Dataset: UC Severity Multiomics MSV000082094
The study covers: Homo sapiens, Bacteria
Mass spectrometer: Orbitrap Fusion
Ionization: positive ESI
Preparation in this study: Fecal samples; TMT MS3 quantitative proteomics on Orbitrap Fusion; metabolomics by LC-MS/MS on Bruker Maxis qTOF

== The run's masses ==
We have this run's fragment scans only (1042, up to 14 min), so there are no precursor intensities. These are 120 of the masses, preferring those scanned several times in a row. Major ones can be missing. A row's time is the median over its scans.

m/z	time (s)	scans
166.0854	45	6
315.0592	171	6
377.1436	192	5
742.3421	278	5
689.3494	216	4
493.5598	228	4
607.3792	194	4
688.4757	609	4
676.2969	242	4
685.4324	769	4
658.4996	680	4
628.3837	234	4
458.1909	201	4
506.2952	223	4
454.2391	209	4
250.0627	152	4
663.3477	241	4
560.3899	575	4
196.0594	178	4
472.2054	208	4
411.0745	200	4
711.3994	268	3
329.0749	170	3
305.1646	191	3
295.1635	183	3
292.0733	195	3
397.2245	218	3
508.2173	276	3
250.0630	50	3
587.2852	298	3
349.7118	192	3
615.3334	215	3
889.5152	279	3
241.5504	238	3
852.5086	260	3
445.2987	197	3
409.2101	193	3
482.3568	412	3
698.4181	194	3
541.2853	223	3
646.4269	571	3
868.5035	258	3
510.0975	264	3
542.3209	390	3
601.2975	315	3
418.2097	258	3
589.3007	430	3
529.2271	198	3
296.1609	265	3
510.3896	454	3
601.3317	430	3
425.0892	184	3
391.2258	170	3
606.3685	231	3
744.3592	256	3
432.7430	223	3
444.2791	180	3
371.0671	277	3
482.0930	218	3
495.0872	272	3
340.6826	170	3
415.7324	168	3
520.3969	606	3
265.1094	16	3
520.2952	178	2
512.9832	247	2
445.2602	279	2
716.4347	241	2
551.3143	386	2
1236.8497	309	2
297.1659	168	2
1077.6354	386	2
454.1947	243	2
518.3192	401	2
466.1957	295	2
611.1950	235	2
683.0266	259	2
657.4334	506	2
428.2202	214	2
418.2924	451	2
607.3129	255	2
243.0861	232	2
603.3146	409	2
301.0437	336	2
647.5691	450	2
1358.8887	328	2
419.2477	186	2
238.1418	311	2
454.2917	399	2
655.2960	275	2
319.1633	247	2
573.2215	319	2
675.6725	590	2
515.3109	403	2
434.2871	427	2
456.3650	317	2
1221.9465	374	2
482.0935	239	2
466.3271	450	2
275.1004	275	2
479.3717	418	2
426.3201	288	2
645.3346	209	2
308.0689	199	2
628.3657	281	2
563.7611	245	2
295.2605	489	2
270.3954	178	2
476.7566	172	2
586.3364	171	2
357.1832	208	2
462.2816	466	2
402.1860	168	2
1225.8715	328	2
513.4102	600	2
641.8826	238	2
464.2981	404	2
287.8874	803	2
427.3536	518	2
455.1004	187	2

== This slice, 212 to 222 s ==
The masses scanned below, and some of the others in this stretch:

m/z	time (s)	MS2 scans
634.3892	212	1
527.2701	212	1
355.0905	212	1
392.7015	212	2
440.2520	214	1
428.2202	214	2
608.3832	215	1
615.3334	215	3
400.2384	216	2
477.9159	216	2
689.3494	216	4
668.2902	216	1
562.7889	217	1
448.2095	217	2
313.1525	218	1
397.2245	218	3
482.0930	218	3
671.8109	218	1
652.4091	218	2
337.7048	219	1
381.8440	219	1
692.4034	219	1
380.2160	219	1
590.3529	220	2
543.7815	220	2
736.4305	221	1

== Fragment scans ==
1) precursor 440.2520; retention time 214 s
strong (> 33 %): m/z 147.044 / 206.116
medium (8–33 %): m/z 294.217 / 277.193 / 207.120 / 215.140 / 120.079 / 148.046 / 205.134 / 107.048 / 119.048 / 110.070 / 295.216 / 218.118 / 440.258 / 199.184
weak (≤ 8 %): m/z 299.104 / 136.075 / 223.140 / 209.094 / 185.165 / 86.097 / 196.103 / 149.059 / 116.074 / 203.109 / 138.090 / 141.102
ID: Likely formula C25H33N3O4 ([M+H]+, ion C25H34N3O4+). (p = 0.91).
Ranked candidates for C25H33N3O4 [M+H]+: O=C(C=Cc1ccc(O)cc1)NCCCCNCCCNC(=O)CCc1ccc(O)cc1 (in silico): 0.19 | other: 0.81
Peak formulas, by exact mass: 86.097 C5H12N+ | 107.048 C7H7O+ | 110.070 C5H8N3+ | 136.075 C8H10NO+ | 138.090 C8H12NO+ | 141.102 C7H13N2O+ | 147.044 C9H7O2+ | 149.059 C9H9O2+ | 185.165 C10H21N2O+ | 205.134 C12H17N2O+ | 206.116 C12H16NO2+ | 215.140 C10H19N2O3+ | 218.118 C13H16NO2+ | 277.193 C21H25+ | 294.217 C16H28N3O2+ | 295.216 C20H27N2+ | 299.104 C16H15N2O4+ | 440.258 C25H34N3O4+ precursor

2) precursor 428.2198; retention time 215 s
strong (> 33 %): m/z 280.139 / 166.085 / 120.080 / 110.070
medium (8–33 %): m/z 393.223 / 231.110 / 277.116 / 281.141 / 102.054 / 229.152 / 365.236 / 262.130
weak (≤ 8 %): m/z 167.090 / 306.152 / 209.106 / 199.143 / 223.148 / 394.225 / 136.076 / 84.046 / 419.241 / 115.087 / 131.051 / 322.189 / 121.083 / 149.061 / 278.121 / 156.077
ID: Low-mass fragments fit 102.054 C4H8NO2+. Tentative formulas, best first: C20H34N3O5S+ 0.09. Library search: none.

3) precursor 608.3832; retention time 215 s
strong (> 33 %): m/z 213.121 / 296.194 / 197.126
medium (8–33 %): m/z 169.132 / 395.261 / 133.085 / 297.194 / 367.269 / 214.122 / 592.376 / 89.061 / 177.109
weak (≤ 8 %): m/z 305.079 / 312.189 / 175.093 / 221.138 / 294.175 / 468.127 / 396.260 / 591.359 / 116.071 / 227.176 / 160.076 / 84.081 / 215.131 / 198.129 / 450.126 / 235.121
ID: Ion formula C26H58NO14+; adduct and structure open. A better scan would help confirm this. Much of the strong signal is not assigned to this ion.

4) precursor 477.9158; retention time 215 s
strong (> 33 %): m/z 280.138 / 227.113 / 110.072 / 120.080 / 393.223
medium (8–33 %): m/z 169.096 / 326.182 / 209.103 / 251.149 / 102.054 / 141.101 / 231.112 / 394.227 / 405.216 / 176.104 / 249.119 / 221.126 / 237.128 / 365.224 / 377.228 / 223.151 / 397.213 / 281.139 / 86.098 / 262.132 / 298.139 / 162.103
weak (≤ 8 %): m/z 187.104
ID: Low-mass fragments fit 120.080 C8H10N+, 102.054 C4H8NO2+. Formula: undetermined. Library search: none.

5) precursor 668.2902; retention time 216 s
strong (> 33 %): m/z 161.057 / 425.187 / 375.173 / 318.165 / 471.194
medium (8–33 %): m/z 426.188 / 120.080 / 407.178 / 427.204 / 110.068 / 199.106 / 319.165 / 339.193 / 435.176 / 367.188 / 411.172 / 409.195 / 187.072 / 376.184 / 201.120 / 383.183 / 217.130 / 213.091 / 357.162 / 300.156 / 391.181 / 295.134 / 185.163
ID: Best ion formula, uncertain: C32H46NO14+. (p = 0.61).
Peak formulas, by exact mass: 213.091 C14H13O2+ | 295.134 C19H19O3+ | 339.193 C22H27O3+ | 357.162 C28H21+ | 367.188 C23H27O4+ | 376.184 C21H28O6+• | 383.183 C23H27O5+ | 391.181 C14H31O12+ | 407.178 C17H29NO10+• | 435.176 C18H29NO11+•

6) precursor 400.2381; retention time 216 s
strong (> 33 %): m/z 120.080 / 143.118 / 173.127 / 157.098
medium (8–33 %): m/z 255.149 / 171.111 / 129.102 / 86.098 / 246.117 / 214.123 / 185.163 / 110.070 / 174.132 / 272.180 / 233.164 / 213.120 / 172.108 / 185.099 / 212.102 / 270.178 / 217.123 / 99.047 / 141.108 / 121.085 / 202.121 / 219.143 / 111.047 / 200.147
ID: Low-mass fragments fit 143.118 C7H15N2O+, 120.080 C8H10N+. Formula: undetermined. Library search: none.

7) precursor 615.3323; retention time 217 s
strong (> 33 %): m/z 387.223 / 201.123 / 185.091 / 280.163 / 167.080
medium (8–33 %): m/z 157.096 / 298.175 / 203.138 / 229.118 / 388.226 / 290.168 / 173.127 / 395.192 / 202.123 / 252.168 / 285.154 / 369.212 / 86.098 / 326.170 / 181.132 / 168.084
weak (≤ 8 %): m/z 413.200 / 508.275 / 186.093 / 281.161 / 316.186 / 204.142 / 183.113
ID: Likely formula C27H46N6O10 ([M+H]+, ion C27H47N6O10+). (p = 0.98). Likely class: Polypeptides.
Peak formulas, by exact mass: 157.096 C7H13N2O2+ | 167.080 C8H11N2O2+ | 183.113 C9H15N2O2+ | 185.091 C8H13N2O3+ | 201.123 C9H17N2O3+ | 202.123 C13H16NO+ | 203.138 C9H19N2O3+ | 298.175 C14H24N3O4+ | 316.186 C14H26N3O5+ | 326.170 C15H24N3O5+ | 508.275 C24H38N5O7+

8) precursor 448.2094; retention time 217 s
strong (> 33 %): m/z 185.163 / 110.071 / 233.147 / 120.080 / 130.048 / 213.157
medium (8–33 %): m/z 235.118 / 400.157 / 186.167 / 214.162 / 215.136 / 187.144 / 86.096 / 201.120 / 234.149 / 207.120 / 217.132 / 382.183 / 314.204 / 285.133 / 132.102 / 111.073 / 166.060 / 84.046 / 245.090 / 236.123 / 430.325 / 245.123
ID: Low-mass fragments fit 132.102 C6H14NO2+, 86.096 C5H12N+. Formula: undetermined. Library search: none.

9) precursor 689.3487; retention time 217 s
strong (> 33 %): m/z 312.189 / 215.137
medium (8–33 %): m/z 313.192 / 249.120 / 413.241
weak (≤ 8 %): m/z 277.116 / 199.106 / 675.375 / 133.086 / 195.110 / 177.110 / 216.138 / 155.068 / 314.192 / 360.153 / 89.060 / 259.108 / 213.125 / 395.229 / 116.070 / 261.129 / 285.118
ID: Likely formula C33H48N6O10 ([M+H]+, ion C33H49N6O10+). (p = 0.95). Likely class: Polypeptides.
Ranked candidates for C33H48N6O10 [M+H]+: CC(C)C(NC(=O)C1CCCN1C(=O)C1CCCN1C(=O)C(NC(=O)C(Cc1ccccc1)NC(=O)C(N)CCC(=O)O)C(C)O)C(=O)O (in silico): 0.21 | other: 0.79
Peak formulas, by exact mass: 133.086 C6H13O3+ | 199.106 C9H15N2O3+

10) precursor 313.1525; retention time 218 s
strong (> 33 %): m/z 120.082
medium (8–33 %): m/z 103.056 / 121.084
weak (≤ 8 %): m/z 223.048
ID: Phe-Phe, NC(Cc1ccccc1)C(=O)NC(Cc1ccccc1)C(=O)O or a close isomer (C18H20N2O3, [M+H]+). (p = 0.93). Likely class: Carboxylic acids and derivatives.
Peak formulas, by exact mass: 120.082 C8H10N+

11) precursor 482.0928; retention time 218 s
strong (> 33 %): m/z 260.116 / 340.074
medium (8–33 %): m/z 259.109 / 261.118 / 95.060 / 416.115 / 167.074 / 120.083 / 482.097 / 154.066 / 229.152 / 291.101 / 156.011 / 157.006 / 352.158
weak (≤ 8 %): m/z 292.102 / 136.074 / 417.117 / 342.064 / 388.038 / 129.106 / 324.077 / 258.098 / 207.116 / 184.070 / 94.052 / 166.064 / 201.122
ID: Ion formula C22H20N5O4S2+; adduct and structure open.

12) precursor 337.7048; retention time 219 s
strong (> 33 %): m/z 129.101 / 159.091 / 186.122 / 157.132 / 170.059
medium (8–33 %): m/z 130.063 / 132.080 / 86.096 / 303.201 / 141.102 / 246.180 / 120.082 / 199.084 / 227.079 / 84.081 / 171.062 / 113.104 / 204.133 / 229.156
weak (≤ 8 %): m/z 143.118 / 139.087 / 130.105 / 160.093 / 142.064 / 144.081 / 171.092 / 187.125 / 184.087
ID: Low-mass fragments fit 86.096 C5H12N+, 84.081 C5H10N+. Formula: undetermined. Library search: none.

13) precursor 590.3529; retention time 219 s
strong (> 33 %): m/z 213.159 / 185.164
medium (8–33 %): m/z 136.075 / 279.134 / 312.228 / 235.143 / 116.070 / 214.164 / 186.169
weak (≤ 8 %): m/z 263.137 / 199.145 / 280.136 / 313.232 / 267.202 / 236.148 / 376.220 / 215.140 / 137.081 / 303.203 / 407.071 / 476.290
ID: Best ion formula, uncertain: C30H48N5O7+. A better scan would help confirm this. (p = 0.75).
Peak formulas, by exact mass: 116.070 C5H10NO2+ | 136.075 C8H10NO+ | 185.164 C10H21N2O+ | 213.159 C11H21N2O2+ | 235.143 C13H19N2O2+ | 279.134 C14H19N2O4+ | 312.228 C16H30N3O3+

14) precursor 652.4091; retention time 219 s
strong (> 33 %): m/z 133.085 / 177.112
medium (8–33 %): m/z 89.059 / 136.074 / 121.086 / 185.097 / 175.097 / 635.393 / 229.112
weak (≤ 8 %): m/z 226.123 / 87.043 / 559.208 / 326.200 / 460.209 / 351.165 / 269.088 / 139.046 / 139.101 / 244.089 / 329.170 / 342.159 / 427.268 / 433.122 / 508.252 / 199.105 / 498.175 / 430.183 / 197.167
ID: Likely HO-PEG14-OH, OCCOCCOCCOCCOCCOCCOCCOCCOCCOCCOCCOCCOCCOCCO (C28H58O15, [M+NH4]+). (p = 0.85). Likely class: Organooxygen compounds.
Ranked candidates for C28H58O15 [M+NH4]+: HO-PEG14-OH, OCCOCCOCCOCCOCCOCCOCCOCCOCCOCCOCCOCCOCCOCCO: 0.85 | other: 0.15
Peak formulas, by exact mass: 89.059 C4H9O2+ (*CCOCCO) | 121.086 C5H13O3+ (*COCCOCCO) | 133.085 C6H13O3+ (*CCOCCOCCO) | 175.097 C8H15O4+ | 177.112 C8H17O4+ (*CCOCCOCCOCCO) | 185.097 C13H13O+ | 226.123 C15H16NO+ | 351.165 C15H27O9+

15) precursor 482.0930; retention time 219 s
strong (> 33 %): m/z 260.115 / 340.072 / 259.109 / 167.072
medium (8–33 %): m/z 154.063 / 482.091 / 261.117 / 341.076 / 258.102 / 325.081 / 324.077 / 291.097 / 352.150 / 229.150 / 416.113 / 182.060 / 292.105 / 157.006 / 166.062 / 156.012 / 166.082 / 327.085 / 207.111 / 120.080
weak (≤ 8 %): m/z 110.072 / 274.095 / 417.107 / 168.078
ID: Ion formula C22H20N5O4S2+; adduct and structure open. (p = 0.99). Likely class: Benzene and substituted derivatives.
Peak formulas, by exact mass: 110.072 C5H8N3+ | 120.080 C8H10N+ | 156.012 C6H6NO2S+ | 157.006 C5H5N2O2S+ | 166.062 C7H8N3O2+ | 482.091 C22H20N5O4S2+ precursor

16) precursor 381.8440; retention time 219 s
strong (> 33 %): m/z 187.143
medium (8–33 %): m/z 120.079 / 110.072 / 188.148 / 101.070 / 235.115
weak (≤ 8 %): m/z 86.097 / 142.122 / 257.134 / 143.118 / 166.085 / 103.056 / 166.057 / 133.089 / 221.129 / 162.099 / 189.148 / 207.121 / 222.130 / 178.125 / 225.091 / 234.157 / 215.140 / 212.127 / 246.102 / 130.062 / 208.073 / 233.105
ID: Low-mass fragments fit 101.070 C4H9N2O+, 86.097 C5H12N+. Formula: undetermined. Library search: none.

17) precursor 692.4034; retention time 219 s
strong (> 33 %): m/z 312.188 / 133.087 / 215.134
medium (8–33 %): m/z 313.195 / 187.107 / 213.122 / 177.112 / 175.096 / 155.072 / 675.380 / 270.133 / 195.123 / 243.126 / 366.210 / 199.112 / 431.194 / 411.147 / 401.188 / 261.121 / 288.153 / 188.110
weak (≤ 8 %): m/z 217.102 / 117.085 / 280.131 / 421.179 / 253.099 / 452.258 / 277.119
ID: Likely formula C30H58O16 ([M+NH4]+, ion C30H62NO16+). A better scan would help confirm this. (p = 0.80).
Ranked candidates for C30H58O16 [M+NH4]+: OCCOCCOCCOCCOCCOCCOC1COC2C(OCCOCCOCCOCCOCCOCCO)COC12 (in silico): 0.07 | O=C(O)CCCCC(=O)OCCOCCOCCOCCOCCOCCOCCOCCOCCOCCOCCOCCO: 0.03 | O=C(CCCCC(=O)OCCOCCOCCOCCOCCOCCO)OCCOCCOCCOCCOCCOCCO (in silico): 0.03 | other: 0.87
Peak formulas, by exact mass: 133.087 C6H13O3+ | 155.072 C11H9N+• | 175.096 C8H15O4+ | 177.112 C8H17O4+ | 195.123 C8H19O5+ | 199.112 C14H15O+ | 243.126 C15H17NO2+• | 253.099 C20H13+ | 270.133 C13H20NO5+ | 280.131 C18H18NO2+ | 312.188 C24H24+• | 313.195 C24H25+ | 366.210 C16H32NO8+ | 675.380 C30H59O16+

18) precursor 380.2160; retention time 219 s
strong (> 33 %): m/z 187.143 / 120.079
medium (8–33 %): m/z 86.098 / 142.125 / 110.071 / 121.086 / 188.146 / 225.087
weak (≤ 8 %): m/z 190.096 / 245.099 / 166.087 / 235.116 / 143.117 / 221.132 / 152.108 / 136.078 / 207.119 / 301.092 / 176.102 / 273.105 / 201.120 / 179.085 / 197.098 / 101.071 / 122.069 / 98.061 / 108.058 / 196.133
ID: Best ion formula, uncertain: C19H30N3O5+. (p = 0.56).
Ranked candidates for C19H29N3O5 [M+H]+: Thr-Ile-Phe, CCC(C)C(NC(=O)C(N)C(C)O)C(=O)NC(Cc1ccccc1)C(=O)O: 0.15 | Thr-Leu-Phe, CC(C)CC(NC(=O)C(N)C(C)O)C(=O)NC(Cc1ccccc1)C(=O)O: 0.08 | Leu-Thr-Phe, CC(C)CC(N)C(=O)NC(C(=O)NC(Cc1ccccc1)C(=O)O)C(C)O: 0.04 | other: 0.73
Peak formulas, by exact mass: 98.061 C5H8NO+ | 101.071 C4H9N2O+ | 110.071 C5H8N3+ | 120.079 C8H10N+ | 121.086 C5H13O3+ | 143.117 C7H15N2O+ | 152.108 C9H14NO+ | 166.087 C9H12NO2+ | 176.102 C6H14N3O3+ | 179.085 C14H11+ | 187.143 C9H19N2O2+ | 190.096 C10H12N3O+ | 221.132 C17H17+ | 225.087 C10H13N2O4+

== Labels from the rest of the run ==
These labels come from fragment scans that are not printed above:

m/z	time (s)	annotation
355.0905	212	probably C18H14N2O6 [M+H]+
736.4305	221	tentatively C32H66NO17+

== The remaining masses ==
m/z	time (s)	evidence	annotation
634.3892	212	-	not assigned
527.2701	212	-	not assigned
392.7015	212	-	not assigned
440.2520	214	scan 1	probably C25H33N3O4 [M+H]+
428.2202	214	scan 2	not assigned
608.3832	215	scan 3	probably C26H58NO14+ (the spectrum may be mixed)
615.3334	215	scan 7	probably C27H46N6O10 [M+H]+
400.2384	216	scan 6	not assigned
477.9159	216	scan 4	not assigned
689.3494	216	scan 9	probably C33H48N6O10 [M+H]+
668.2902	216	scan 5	tentatively C32H46NO14+
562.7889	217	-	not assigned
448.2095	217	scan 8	not assigned
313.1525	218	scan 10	Phe-Phe or an isomer, C18H20N2O3 [M+H]+
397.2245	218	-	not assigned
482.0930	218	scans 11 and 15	probably C22H20N5O4S2+
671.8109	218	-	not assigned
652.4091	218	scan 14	likely HO-PEG14-OH, C28H58O15 [M+NH4]+, usually a lab contaminant
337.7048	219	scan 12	not assigned
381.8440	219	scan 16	not assigned
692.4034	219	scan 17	probably C30H58O16 [M+NH4]+
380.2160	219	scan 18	tentatively C19H30N3O5+
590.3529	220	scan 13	tentatively C30H48N5O7+
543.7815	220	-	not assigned